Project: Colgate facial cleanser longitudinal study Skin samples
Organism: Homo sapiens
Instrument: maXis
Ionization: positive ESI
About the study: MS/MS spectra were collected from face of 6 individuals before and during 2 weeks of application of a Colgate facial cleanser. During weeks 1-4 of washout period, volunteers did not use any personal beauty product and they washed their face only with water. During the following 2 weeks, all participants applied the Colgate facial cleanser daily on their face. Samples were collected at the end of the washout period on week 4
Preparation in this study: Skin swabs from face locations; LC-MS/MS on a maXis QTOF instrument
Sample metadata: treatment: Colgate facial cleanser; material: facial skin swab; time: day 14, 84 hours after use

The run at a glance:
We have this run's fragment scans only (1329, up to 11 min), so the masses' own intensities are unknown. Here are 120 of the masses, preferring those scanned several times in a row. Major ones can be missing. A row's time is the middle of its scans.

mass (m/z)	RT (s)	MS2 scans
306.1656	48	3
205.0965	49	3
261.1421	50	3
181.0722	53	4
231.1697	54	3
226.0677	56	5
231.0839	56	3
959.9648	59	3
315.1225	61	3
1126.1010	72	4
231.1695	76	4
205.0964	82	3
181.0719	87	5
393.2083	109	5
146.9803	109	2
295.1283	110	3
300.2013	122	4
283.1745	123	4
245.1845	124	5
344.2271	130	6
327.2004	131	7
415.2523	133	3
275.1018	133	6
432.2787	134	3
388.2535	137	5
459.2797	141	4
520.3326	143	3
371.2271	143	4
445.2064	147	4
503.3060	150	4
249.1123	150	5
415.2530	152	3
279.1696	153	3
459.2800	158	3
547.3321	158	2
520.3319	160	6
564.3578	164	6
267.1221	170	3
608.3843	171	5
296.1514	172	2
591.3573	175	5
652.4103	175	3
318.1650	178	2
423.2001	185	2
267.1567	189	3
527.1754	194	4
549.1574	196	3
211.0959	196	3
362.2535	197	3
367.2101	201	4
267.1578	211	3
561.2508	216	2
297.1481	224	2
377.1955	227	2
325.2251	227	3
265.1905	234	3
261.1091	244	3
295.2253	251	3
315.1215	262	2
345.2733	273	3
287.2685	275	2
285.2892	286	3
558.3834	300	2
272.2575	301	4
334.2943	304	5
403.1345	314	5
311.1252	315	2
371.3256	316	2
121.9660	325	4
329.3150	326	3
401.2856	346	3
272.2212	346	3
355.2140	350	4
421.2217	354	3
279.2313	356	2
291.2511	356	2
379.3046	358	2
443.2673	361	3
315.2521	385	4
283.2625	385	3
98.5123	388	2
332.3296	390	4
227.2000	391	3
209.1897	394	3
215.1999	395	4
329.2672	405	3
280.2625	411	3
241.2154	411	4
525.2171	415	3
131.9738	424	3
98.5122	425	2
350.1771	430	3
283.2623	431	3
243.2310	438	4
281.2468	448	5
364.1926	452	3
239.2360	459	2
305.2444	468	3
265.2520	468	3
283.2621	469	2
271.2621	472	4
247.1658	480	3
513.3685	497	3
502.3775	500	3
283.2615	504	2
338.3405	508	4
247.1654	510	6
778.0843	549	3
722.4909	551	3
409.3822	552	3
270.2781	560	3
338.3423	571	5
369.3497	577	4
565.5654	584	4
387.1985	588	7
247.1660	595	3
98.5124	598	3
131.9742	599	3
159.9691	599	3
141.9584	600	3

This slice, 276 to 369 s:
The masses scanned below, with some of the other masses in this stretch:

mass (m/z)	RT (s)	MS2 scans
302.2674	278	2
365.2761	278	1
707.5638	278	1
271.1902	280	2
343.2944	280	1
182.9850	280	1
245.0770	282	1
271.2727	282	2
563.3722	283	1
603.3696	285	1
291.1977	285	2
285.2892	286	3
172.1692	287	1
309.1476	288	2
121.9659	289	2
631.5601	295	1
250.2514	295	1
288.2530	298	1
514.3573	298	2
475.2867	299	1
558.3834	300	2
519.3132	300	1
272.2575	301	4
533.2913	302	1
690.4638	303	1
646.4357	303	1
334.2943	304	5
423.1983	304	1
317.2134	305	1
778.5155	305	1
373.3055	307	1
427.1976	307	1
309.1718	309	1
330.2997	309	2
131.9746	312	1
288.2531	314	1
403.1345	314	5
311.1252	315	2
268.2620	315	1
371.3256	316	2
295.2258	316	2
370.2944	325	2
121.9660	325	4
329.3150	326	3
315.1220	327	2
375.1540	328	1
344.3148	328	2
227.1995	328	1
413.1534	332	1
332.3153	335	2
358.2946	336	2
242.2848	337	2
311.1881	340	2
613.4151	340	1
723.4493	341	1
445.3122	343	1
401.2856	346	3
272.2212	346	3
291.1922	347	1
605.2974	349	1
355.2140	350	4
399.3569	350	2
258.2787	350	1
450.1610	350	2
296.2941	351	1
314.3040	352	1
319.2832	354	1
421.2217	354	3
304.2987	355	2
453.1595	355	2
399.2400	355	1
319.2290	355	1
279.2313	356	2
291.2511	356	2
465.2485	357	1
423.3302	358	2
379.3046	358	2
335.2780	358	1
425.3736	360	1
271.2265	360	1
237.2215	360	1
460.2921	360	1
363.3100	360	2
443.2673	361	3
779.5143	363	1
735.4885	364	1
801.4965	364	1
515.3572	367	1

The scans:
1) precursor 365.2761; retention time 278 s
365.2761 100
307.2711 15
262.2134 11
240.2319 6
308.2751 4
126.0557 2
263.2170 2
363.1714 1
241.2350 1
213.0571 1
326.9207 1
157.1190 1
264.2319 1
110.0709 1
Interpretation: Lauramidopropyl betaine, CCCCCCCCCCCC(=O)NCCC[N+](C)(C)CC(=O)[O-] or a close isomer (C19H38N2O3, [M+Na]+). Likely class: Carboxylic acids and derivatives.
Assigned peaks:
126.0557 C6H8NO2+
240.2319 C15H30NO+ (loss of C4H8NNaO2)
262.2134 C15H29NNaO+ (loss of C4H9NO2)
264.2319 C17H30NO+
307.2711 C17H36N2NaO+ (loss of C2H2O2)
365.2761 C19H38N2NaO3+ (precursor)

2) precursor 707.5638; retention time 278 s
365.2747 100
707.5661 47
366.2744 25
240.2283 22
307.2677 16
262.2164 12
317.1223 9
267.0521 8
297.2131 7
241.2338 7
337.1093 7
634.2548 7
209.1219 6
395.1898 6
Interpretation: Appears at about the same time as scan 1, and together they fit one molecule, C19H38N2O3, as [M+Na]+ there and [2M+Na]+ here. [2M+Na]+ of C19H38N2O3; a weak lead is Lauramidopropyl betaine, CCCCCCCCCCCC(=O)NCCC[N+](C)(C)CC(=O)[O-] or something close to it. This ion alone may not settle the call.
Assigned peaks:
262.2164 C17H28NO+
307.2677 C14H35N4O3+
707.5661 C38H76N4NaO6+ (precursor)

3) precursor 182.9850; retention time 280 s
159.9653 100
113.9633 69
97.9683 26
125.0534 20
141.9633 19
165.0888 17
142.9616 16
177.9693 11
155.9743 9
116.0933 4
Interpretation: Reads as inorganic or metal-containing ion.

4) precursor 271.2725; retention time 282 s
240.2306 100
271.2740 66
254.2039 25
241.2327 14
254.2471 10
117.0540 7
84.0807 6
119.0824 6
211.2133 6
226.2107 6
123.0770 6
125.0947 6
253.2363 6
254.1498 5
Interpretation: [M+H]+ of C16H34N2O; a weak lead is putrescine-C12:0, CCCCCCCCCCCC(=O)NCCCCN or something close to it. A better scan would help confirm this.
Assigned peaks:
84.0807 C5H10N+ (loss of C11H25NO)
125.0947 C8H13O+
240.2306 C15H30NO+ (loss of CH5N)
254.2471 C16H32NO+ (loss of NH3)
271.2740 C16H35N2O+ (precursor)

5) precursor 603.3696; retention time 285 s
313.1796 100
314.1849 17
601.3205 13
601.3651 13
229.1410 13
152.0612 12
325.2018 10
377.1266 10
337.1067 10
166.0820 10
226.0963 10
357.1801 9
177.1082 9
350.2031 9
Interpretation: Tentative composition C30H60NaO6S2+. This ion alone may not settle the call.

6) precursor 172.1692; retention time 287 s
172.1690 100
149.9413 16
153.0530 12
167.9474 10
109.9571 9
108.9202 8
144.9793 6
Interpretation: Tentative composition C10H22NO+.

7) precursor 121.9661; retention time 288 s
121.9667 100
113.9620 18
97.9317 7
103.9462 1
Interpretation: Reads as inorganic or metal-containing ion.

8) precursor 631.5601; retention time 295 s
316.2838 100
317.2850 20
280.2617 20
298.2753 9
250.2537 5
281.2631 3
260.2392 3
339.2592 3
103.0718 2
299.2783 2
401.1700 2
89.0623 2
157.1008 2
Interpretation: Tentative composition C36H75N2O6+.
Assigned peaks:
250.2537 C17H32N+
280.2617 C18H34NO+
298.2753 C18H36NO2+
316.2838 C18H38NO3+

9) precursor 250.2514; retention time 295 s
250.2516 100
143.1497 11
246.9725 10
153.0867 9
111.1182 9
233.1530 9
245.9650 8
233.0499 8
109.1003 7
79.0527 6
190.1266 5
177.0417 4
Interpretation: Tentative composition C17H32N+. A better scan would help confirm this.

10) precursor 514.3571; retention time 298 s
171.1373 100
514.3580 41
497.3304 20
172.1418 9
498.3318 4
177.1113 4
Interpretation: [M+NH4]+ of C24H48O10; a weak lead is CCCCCCCC(=O)OCCOCCOCCOCCOCCOCCOCCOCCO or something close to it. Likely class: Fatty Acyls.
Assigned peaks:
171.1373 C10H19O2+
497.3304 C24H49O10+ (loss of NH3)
514.3580 C24H52NO10+ (precursor)
Ranked candidates for C24H48O10 [M+NH4]+:
CCCCCCCC(=O)OCCOCCOCCOCCOCCOCCOCCOCCO (42%)
CCCCC(CC)C(=O)OCCOCCOCCOCCOCCOCCOCCOCCO (23%)
none of these (35%)

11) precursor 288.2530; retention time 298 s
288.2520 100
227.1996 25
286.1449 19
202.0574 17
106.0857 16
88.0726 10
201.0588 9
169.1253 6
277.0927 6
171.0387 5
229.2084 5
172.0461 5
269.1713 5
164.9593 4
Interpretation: Lauryl diethanolamide, CCCCCCCCCCCC(=O)N(CCO)CCO or a close isomer (C16H33NO3, [M+H]+).

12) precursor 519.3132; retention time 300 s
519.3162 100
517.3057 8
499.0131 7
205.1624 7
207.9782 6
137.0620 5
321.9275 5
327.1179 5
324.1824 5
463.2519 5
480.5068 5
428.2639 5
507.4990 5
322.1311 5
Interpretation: Comes out with scan 10, and together they fit one molecule, C24H48O10, as [M+NH4]+ there and [M+Na]+ here. That would make the ion C24H48NaO10+.

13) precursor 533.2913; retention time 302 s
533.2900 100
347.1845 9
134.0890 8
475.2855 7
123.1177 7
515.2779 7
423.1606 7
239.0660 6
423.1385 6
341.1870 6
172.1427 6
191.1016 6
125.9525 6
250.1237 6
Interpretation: Neutral losses: H2O to 515.2779. Fragments with one fitting formula: 172.1427 C8H18N3O+, 123.1177 C9H15+.

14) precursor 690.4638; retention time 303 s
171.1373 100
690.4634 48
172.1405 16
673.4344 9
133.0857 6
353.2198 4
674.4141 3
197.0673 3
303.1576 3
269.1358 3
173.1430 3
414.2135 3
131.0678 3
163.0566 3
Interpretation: Likely CCCCCCCC(=O)OCCOCCOCCOCCOCCOCCOCCOCCOCCOCCOCCOCCO (C32H64O14, [M+NH4]+). Likely class: Fatty Acyls.
Assigned peaks:
133.0857 C6H13O3+ (*CCOCCOCCO)
171.1373 C10H19O2+ (*CCOC(=O)CCCCCCC)
673.4344 C32H65O14+ (loss of NH3)
690.4634 C32H68NO14+ (precursor)
Ranked candidates for C32H64O14 [M+NH4]+:
CCCCCCCC(=O)OCCOCCOCCOCCOCCOCCOCCOCCOCCOCCOCCOCCO (73%)
none of these (27%)

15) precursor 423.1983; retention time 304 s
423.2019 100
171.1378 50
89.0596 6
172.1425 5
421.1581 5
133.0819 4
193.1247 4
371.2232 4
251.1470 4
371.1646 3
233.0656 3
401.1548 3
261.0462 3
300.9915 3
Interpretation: Tentative composition C20H32NaO8+.
Assigned peaks:
89.0596 C4H9O2+
171.1378 C10H19O2+
233.0656 C9H13O7+ (loss of C11H19NaO)
251.1470 C11H23O6+ (loss of C9H9NaO2)
371.1646 C16H28NaO8+ (loss of C4H4)
423.2019 C20H32NaO8+ (precursor)

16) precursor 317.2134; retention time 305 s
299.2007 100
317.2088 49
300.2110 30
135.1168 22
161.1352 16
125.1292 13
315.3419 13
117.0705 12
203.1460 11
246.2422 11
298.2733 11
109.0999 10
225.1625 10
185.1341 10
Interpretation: Tentative composition C20H29O3+. A better scan would help confirm this.
Assigned peaks:
109.0999 C8H13+
117.0705 C9H9+
135.1168 C10H15+ (loss of C10H14O3)
225.1625 C17H21+ (loss of C3H8O3)
299.2007 C20H27O2+ (loss of H2O)
317.2088 C20H29O3+ (precursor)
Ranked candidates for C20H28O3 [M+H]+:
Gestronol, CC(=O)C1(O)CCC2C3CCC4=CC(=O)CCC4C3CCC21C (23%)
none of these (77%)

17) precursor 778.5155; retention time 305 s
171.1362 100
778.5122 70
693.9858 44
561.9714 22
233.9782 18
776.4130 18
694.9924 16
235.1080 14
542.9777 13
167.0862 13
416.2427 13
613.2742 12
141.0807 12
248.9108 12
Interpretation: Ion formula C36H76NO16+; adduct and structure open. A better scan would help confirm this. Much of the strong signal is not assigned to this ion.

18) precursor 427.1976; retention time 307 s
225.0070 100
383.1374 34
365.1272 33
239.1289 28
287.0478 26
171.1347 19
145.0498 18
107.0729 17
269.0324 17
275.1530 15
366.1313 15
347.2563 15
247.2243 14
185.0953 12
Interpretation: Ion C18H35O9S+, likely [M+H]+ of C18H34O9S; structure open. A better scan would help confirm this.
Assigned peaks:
145.0498 C6H9O4+
185.0953 C13H13O+
225.0070 C6H9O7S+
239.1289 C10H23O4S+ (loss of C8H12O5)
247.2243 C14H31O3+ (loss of C4H4O6S)
269.0324 C8H13O8S+ (loss of C10H22O)
365.1272 C15H25O8S+
383.1374 C15H27O9S+ (loss of C3H8)
Ranked candidates for C18H34O9S [M+H]+:
CCCCCCCCCCOCCOCCOC(=O)CC(C(=O)O)S(=O)(=O)O (in silico) (8%)
CCCCCCCCCCOCCOCCOC(=O)C(CC(=O)O)S(=O)(=O)O (in silico) (8%)
none of these (84%)

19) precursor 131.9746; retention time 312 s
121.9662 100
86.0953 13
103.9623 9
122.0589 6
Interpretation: Reads as inorganic or metal-containing ion. A better scan would help confirm this.

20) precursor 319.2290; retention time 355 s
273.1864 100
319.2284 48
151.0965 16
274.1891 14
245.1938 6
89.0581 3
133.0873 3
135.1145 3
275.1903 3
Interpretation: Ion C20H31O3+, likely [M+H]+ of C20H30O3; structure open. A better scan would help confirm this.
Assigned peaks:
273.1864 C18H25O2+ (loss of C2H6O)
319.2284 C20H31O3+ (precursor)
Ranked candidates for C20H30O3 [M+H]+:
ethyl 8-(4-tert-butylphenyl)-8-oxooctanoate, CCOC(=O)CCCCCCC(=O)c1ccc(C(C)(C)C)cc1 (11%)
ethyl 7-oxo-7-(4-pentylphenyl)heptanoate, CCCCCc1ccc(C(=O)CCCCCC(=O)OCC)cc1 (7%)
none of these (82%)

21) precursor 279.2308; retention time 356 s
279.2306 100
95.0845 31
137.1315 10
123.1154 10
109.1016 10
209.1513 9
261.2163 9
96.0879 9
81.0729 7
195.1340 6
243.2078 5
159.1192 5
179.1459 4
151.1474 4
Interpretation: Ion formula C18H31O2+; adduct and structure open. A better scan would help confirm this.
Assigned peaks:
95.0845 C7H11+ (loss of C11H20O2)
109.1016 C8H13+ (loss of C10H18O2)
123.1154 C9H15+ (loss of C9H16O2)
137.1315 C10H17+ (loss of C8H14O2)
151.1474 C11H19+ (loss of C7H12O2)
279.2306 C18H31O2+ (precursor)

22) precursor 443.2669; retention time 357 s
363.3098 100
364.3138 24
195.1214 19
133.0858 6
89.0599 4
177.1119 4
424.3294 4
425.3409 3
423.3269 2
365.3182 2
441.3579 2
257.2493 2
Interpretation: Likely CCCCCCCCCCCCOCCOCCOCCOCCOS(=O)(=O)O or a close isomer (C20H42O8S, [M+H]+). Likely class: Organic sulfuric acids and derivatives.
Assigned peaks:
133.0858 C6H13O3+
363.3098 C20H43O5+ (loss of SO3)

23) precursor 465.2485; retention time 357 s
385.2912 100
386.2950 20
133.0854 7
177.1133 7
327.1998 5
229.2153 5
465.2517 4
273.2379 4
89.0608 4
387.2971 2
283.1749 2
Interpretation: Elutes with scan 22, and together they fit one molecule, C20H42O8S, as [M+H]+ there and [M+Na]+ here. [M+Na]+ of C20H42O8S; a weak lead is CCCCCCCCCCCCOCCOCCOCCOCCOS(=O)(=O)O or something close to it.
Assigned peaks:
133.0854 C6H13O3+
177.1133 C8H17O4+
229.2153 C14H29O2+
385.2912 C20H42NaO5+ (loss of SO3)
465.2517 C20H42NaO8S+ (precursor)

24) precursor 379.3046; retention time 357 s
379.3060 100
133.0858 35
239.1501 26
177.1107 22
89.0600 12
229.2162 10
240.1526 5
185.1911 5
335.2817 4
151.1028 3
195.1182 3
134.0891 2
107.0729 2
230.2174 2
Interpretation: [M+H]+ of C20H42O6; a weak lead is 2-[2-[2-[2-(2-decoxyethoxy)ethoxy]ethoxy]ethoxy]ethanol, CCCCCCCCCCOCCOCCOCCOCCOCCO or something close to it. Likely class: Organooxygen compounds.
Assigned peaks:
89.0600 C4H9O2+
133.0858 C6H13O3+
177.1107 C8H17O4+
185.1911 C12H25O+ (loss of C8H18O5)
229.2162 C14H29O2+ (loss of C6H14O4)
239.1501 C10H23O6+ (loss of C10H20)
379.3060 C20H43O6+ (precursor)

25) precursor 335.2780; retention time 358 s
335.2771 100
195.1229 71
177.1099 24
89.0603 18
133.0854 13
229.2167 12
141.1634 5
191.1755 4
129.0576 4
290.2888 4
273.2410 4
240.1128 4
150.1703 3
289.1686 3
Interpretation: Ion C18H39O5+, likely [M+H]+ of C18H38O5; structure open. Likely class: Organooxygen compounds. A better scan would help confirm this.
Assigned peaks:
141.1634 C10H21+ (loss of C8H18O5)
195.1229 C8H19O5+ (loss of C10H20)
229.2167 C14H29O2+ (loss of C4H10O3)
273.2410 C16H33O3+ (loss of C2H6O2)
335.2771 C18H39O5+ (precursor)
Ranked candidates for C18H38O5 [M+H]+:
2-[2-[2-(2-decoxyethoxy)ethoxy]ethoxy]ethanol, CCCCCCCCCCOCCOCCOCCOCCO (30%)
2-[2-[2-[2-(2-methylnonoxy)ethoxy]ethoxy]ethoxy]ethanol, CCCCCCCC(C)COCCOCCOCCOCCO (5%)
2-[2-[2-[2-(4-methylnonoxy)ethoxy]ethoxy]ethoxy]ethanol, CCCCCC(C)CCCOCCOCCOCCOCCO (3%)
2-[2-[2-[2-(3-methylnonoxy)ethoxy]ethoxy]ethoxy]ethanol, CCCCCCC(C)CCOCCOCCOCCOCCO (3%)
2-[2-[2-(2-decan-5-yloxyethoxy)ethoxy]ethoxy]ethanol, CCCCCC(CCCC)OCCOCCOCCOCCO (3%)
none of these (56%)

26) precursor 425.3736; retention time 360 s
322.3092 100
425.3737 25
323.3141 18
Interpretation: [M+H]+ of C25H48N2O3; a weak lead is CCCCCCCCC=CCCCCCCCC(=O)NCCC[N+](C)(C)CC(=O)[O-] or something close to it.
Assigned peaks:
322.3092 C21H40NO+ (loss of C4H9NO2)
425.3737 C25H49N2O3+ (precursor)

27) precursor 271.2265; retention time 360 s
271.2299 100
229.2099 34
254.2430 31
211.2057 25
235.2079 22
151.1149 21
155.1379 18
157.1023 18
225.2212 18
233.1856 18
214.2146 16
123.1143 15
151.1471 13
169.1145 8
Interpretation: Neutral losses: CH2O2 to 225.2212, C2H4O2 to 211.2057.

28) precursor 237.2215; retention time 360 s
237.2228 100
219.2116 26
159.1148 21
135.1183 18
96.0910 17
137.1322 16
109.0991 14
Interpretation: Ion C16H29O+, likely [M+H]+ of C16H28O; structure open.

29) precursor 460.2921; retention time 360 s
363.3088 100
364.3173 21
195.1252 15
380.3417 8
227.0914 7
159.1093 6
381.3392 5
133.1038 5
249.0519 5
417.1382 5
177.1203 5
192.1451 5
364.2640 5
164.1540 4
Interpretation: Comes out with scan 22, and the two masses fit one molecule, C20H42O8S, as [M+H]+ there and [M+NH4]+ here. [M+NH4]+ of C20H42O8S; a weak lead is CCCCCCCCCCCCOCCOCCOCCOCCOS(=O)(=O)O or something close to it. Likely class: Organic sulfuric acids and derivatives. A better scan would help confirm this.
Assigned peaks:
133.1038 C7H17S+
227.0914 C11H15O5+
363.3088 C20H43O5+ (loss of H3NO3S)

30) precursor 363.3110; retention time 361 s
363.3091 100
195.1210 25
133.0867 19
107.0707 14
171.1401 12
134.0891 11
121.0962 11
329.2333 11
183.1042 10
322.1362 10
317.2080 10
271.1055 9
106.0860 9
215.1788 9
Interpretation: [M+H]+ of C20H42O5; a weak lead is 3,6,9,12-Tetraoxatetracosan-1-ol, CCCCCCCCCCCCOCCOCCOCCOCCO or something close to it.

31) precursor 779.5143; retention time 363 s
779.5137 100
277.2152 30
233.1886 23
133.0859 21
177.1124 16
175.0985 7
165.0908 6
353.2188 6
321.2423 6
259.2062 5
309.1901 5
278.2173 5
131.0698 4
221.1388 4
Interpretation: Ion C40H75O14+, likely [M+H]+ of C40H74O14; structure open.
Assigned peaks:
131.0698 C6H11O3+
133.0859 C6H13O3+
165.0908 C10H13O2+
177.1124 C8H17O4+
221.1388 C10H21O5+
233.1886 C16H25O+
259.2062 C18H27O+
277.2152 C18H29O2+
309.1901 C14H29O7+
321.2423 C20H33O3+
353.2188 C16H33O8+
779.5137 C40H75O14+ (precursor)
Ranked candidates for C40H74O14 [M+H]+:
Triton X-100.13, CC(C)(C)CC(C)(C)c1ccc(OCCOCCOCCOCCOCCOCCOCCOCCOCCOCCOCCOCCOCCO)cc1 (34%)
CCCCCCCCc1ccc(OCCOCCOCCOCCOCCOCCOCCOCCOCCOCCOCCOCCOCCO)cc1 (21%)
none of these (45%)

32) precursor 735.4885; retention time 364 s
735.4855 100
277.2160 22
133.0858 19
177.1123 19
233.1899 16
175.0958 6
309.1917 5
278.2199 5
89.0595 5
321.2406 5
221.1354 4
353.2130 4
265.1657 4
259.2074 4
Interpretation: [M+H]+ of C38H70O13; a weak lead is CCCCCCCCc1ccc(OCCOCCOCCOCCOCCOCCOCCOCCOCCOCCOCCOCCO)cc1 or something close to it.
Assigned peaks:
89.0595 C4H9O2+
133.0858 C6H13O3+
175.0958 C8H15O4+
177.1123 C8H17O4+
233.1899 C16H25O+
259.2074 C18H27O+
265.1657 C12H25O6+
277.2160 C18H29O2+
309.1917 C14H29O7+
321.2406 C20H33O3+
353.2130 C23H29O3+
735.4855 C38H71O13+ (precursor)

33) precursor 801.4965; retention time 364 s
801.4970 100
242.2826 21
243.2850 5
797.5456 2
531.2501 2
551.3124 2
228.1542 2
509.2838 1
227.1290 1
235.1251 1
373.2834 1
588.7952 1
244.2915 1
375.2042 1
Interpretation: Elutes with scan 31, and the two masses fit one molecule, C40H74O14, as [M+H]+ there and [M+Na]+ here. The ion is then C40H74NaO14+.

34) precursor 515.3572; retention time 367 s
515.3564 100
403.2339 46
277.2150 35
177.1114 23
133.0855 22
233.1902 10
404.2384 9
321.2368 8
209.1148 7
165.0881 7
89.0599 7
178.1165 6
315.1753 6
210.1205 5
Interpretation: [M+H]+ of C28H50O8; best candidate, uncertain: CC(C)(C)CC(C)(C)c1ccc(OCCOCCOCCOCCOCCOCCOCCO)cc1. Likely class: Benzene and substituted derivatives.
Assigned peaks:
233.1902 C16H25O+
277.2150 C18H29O2+
403.2339 C20H35O8+ (loss of C8H16)
515.3564 C28H51O8+ (precursor)
Ranked candidates for C28H50O8 [M+H]+:
CC(C)(C)CC(C)(C)c1ccc(OCCOCCOCCOCCOCCOCCOCCO)cc1 (60%)
none of these (40%)

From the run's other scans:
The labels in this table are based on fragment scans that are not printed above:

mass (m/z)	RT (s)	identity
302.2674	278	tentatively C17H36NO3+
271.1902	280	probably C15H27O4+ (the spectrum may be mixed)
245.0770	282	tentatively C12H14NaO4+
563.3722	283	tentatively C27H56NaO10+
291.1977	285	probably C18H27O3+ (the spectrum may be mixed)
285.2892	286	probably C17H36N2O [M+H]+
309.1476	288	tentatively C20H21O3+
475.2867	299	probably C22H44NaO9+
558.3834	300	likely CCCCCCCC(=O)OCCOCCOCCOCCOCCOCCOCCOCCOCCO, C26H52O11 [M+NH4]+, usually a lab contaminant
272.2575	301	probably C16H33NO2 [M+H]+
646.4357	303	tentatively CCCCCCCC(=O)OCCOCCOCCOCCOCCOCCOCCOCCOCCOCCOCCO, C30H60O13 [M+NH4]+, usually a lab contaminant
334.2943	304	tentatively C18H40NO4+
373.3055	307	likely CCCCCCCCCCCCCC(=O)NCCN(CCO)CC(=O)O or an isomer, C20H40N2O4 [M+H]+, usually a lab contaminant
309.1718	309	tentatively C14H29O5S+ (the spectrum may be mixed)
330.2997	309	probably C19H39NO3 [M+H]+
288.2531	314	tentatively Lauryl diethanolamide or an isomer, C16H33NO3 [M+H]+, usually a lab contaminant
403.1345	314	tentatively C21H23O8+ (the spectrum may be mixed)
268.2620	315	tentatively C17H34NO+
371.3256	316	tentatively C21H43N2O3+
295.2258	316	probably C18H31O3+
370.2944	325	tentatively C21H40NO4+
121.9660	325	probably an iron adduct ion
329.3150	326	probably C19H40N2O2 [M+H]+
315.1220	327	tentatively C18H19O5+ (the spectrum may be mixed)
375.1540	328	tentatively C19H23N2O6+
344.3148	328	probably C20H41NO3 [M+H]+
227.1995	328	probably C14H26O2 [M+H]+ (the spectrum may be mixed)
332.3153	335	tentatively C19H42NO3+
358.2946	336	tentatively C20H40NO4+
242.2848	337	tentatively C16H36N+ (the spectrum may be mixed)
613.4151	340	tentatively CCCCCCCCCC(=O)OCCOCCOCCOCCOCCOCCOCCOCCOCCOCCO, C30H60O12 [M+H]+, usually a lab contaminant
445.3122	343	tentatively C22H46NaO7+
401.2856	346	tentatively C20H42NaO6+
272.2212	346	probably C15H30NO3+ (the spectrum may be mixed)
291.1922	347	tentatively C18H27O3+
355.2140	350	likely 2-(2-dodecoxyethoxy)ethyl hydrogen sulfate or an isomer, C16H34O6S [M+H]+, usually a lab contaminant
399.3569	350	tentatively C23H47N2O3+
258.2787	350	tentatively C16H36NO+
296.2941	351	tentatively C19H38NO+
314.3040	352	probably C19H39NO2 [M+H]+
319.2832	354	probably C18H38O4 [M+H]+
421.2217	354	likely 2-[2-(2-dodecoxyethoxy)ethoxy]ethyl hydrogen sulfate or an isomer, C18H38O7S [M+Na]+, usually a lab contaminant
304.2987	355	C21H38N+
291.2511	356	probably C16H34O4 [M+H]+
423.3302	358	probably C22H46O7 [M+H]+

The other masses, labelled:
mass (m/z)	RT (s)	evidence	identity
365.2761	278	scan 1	Lauramidopropyl betaine or an isomer, C19H38N2O3 [M+Na]+, usually a lab contaminant
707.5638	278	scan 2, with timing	probably [2M+Na]+ of the molecule that gives 365.2761 (Lauramidopropyl betaine or an isomer), usually a lab contaminant
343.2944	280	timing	probably [M+H]+ of the molecule that gives 365.2761 (Lauramidopropyl betaine or an isomer), usually a lab contaminant
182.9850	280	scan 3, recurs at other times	probably an inorganic or metal-containing ion (perhaps background, or a peak's tail)
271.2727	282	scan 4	tentatively putrescine-C12:0 or an isomer, C16H34N2O [M+H]+
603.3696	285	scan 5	tentatively C30H60NaO6S2+
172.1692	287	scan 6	tentatively C10H22NO+
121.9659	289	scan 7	probably an inorganic or metal-containing ion
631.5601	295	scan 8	tentatively C36H75N2O6+
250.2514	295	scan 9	tentatively C17H32N+
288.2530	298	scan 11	likely Lauryl diethanolamide or an isomer, C16H33NO3 [M+H]+, usually a lab contaminant
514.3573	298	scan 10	tentatively CCCCCCCC(=O)OCCOCCOCCOCCOCCOCCOCCOCCO or an isomer, C24H48O10 [M+NH4]+, usually a lab contaminant
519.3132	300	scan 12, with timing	probably [M+Na]+ of the molecule that gives 514.3573 (tentatively CCCCCCCC(=O)OCCOCCOCCOCCOCCOCCOCCOCCO or an isomer), usually a lab contaminant
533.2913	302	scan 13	not assigned
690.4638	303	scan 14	likely CCCCCCCC(=O)OCCOCCOCCOCCOCCOCCOCCOCCOCCOCCOCCOCCO, C32H64O14 [M+NH4]+, usually a lab contaminant
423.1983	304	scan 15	tentatively C20H32NaO8+
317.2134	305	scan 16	tentatively C20H29O3+
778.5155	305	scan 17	probably C36H76NO16+ (the spectrum may be mixed)
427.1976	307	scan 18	probably C18H34O9S [M+H]+
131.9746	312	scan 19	probably an inorganic or metal-containing ion
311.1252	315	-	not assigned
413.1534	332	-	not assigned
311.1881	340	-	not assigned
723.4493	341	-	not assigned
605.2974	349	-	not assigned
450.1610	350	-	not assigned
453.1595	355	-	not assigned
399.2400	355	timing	probably [M+H]+ of the molecule that gives 421.2217 (C18H38O7S), usually a lab contaminant
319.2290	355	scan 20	probably C20H30O3 [M+H]+
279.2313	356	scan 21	probably C18H31O2+
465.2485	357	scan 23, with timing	probably [M+Na]+ of the molecule that gives 443.2673 (likely CCCCCCCCCCCCOCCOCCOCCOCCOS(=O)(=O)O or an isomer), usually a lab contaminant
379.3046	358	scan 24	tentatively 2-[2-[2-[2-(2-decoxyethoxy)ethoxy]ethoxy]ethoxy]ethanol or an isomer, C20H42O6 [M+H]+, usually a lab contaminant
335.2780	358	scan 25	probably C18H38O5 [M+H]+
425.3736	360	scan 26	tentatively CCCCCCCCC=CCCCCCCCC(=O)NCCC[N+](C)(C)CC(=O)[O-] or an isomer, C25H48N2O3 [M+H]+, usually a lab contaminant
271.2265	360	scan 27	not assigned
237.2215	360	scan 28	probably C16H28O [M+H]+
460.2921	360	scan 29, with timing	probably [M+NH4]+ of the molecule that gives 443.2673 (likely CCCCCCCCCCCCOCCOCCOCCOCCOS(=O)(=O)O or an isomer), usually a lab contaminant
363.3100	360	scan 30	tentatively 3,6,9,12-Tetraoxatetracosan-1-ol or an isomer, C20H42O5 [M+H]+, usually a lab contaminant
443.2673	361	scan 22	likely CCCCCCCCCCCCOCCOCCOCCOCCOS(=O)(=O)O or an isomer, C20H42O8S [M+H]+, usually a lab contaminant
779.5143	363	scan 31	probably C40H74O14 [M+H]+
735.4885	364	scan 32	tentatively CCCCCCCCc1ccc(OCCOCCOCCOCCOCCOCCOCCOCCOCCOCCOCCOCCO)cc1 or an isomer, C38H70O13 [M+H]+, usually a lab contaminant
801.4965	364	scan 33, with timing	probably [M+Na]+ of the molecule that gives 779.5143 (C40H74O14)
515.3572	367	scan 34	tentatively CC(C)(C)CC(C)(C)c1ccc(OCCOCCOCCOCCOCCOCCOCCO)cc1, C28H50O8 [M+H]+, usually a lab contaminant

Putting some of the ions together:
- At 278 s, 3 masses probably come from one molecule, Lauramidopropyl betaine or an isomer (C19H38N2O3), usually a lab contaminant: 365.2761 [M+Na]+, 343.2944 [M+H]+ and 707.5638 [2M+Na]+.
- At 298 s, 2 masses probably come from one molecule, tentatively CCCCCCCC(=O)OCCOCCOCCOCCOCCOCCOCCOCCO or an isomer (C24H48O10), usually a lab contaminant: 514.3573 [M+NH4]+ and 519.3132 [M+Na]+.
- At 354 s, 2 masses probably come from one molecule, likely 2-[2-(2-dodecoxyethoxy)ethoxy]ethyl hydrogen sulfate or an isomer (C18H38O7S), usually a lab contaminant: 421.2217 [M+Na]+ and 399.2400 [M+H]+.
- At 361 s, 3 masses probably come from one molecule, likely CCCCCCCCCCCCOCCOCCOCCOCCOS(=O)(=O)O or an isomer (C20H42O8S), usually a lab contaminant: 443.2673 [M+H]+, 465.2485 [M+Na]+ and 460.2921 [M+NH4]+.
- At 363 s, 2 masses probably come from one molecule, C40H74O14: 779.5143 [M+H]+ and 801.4965 [M+Na]+.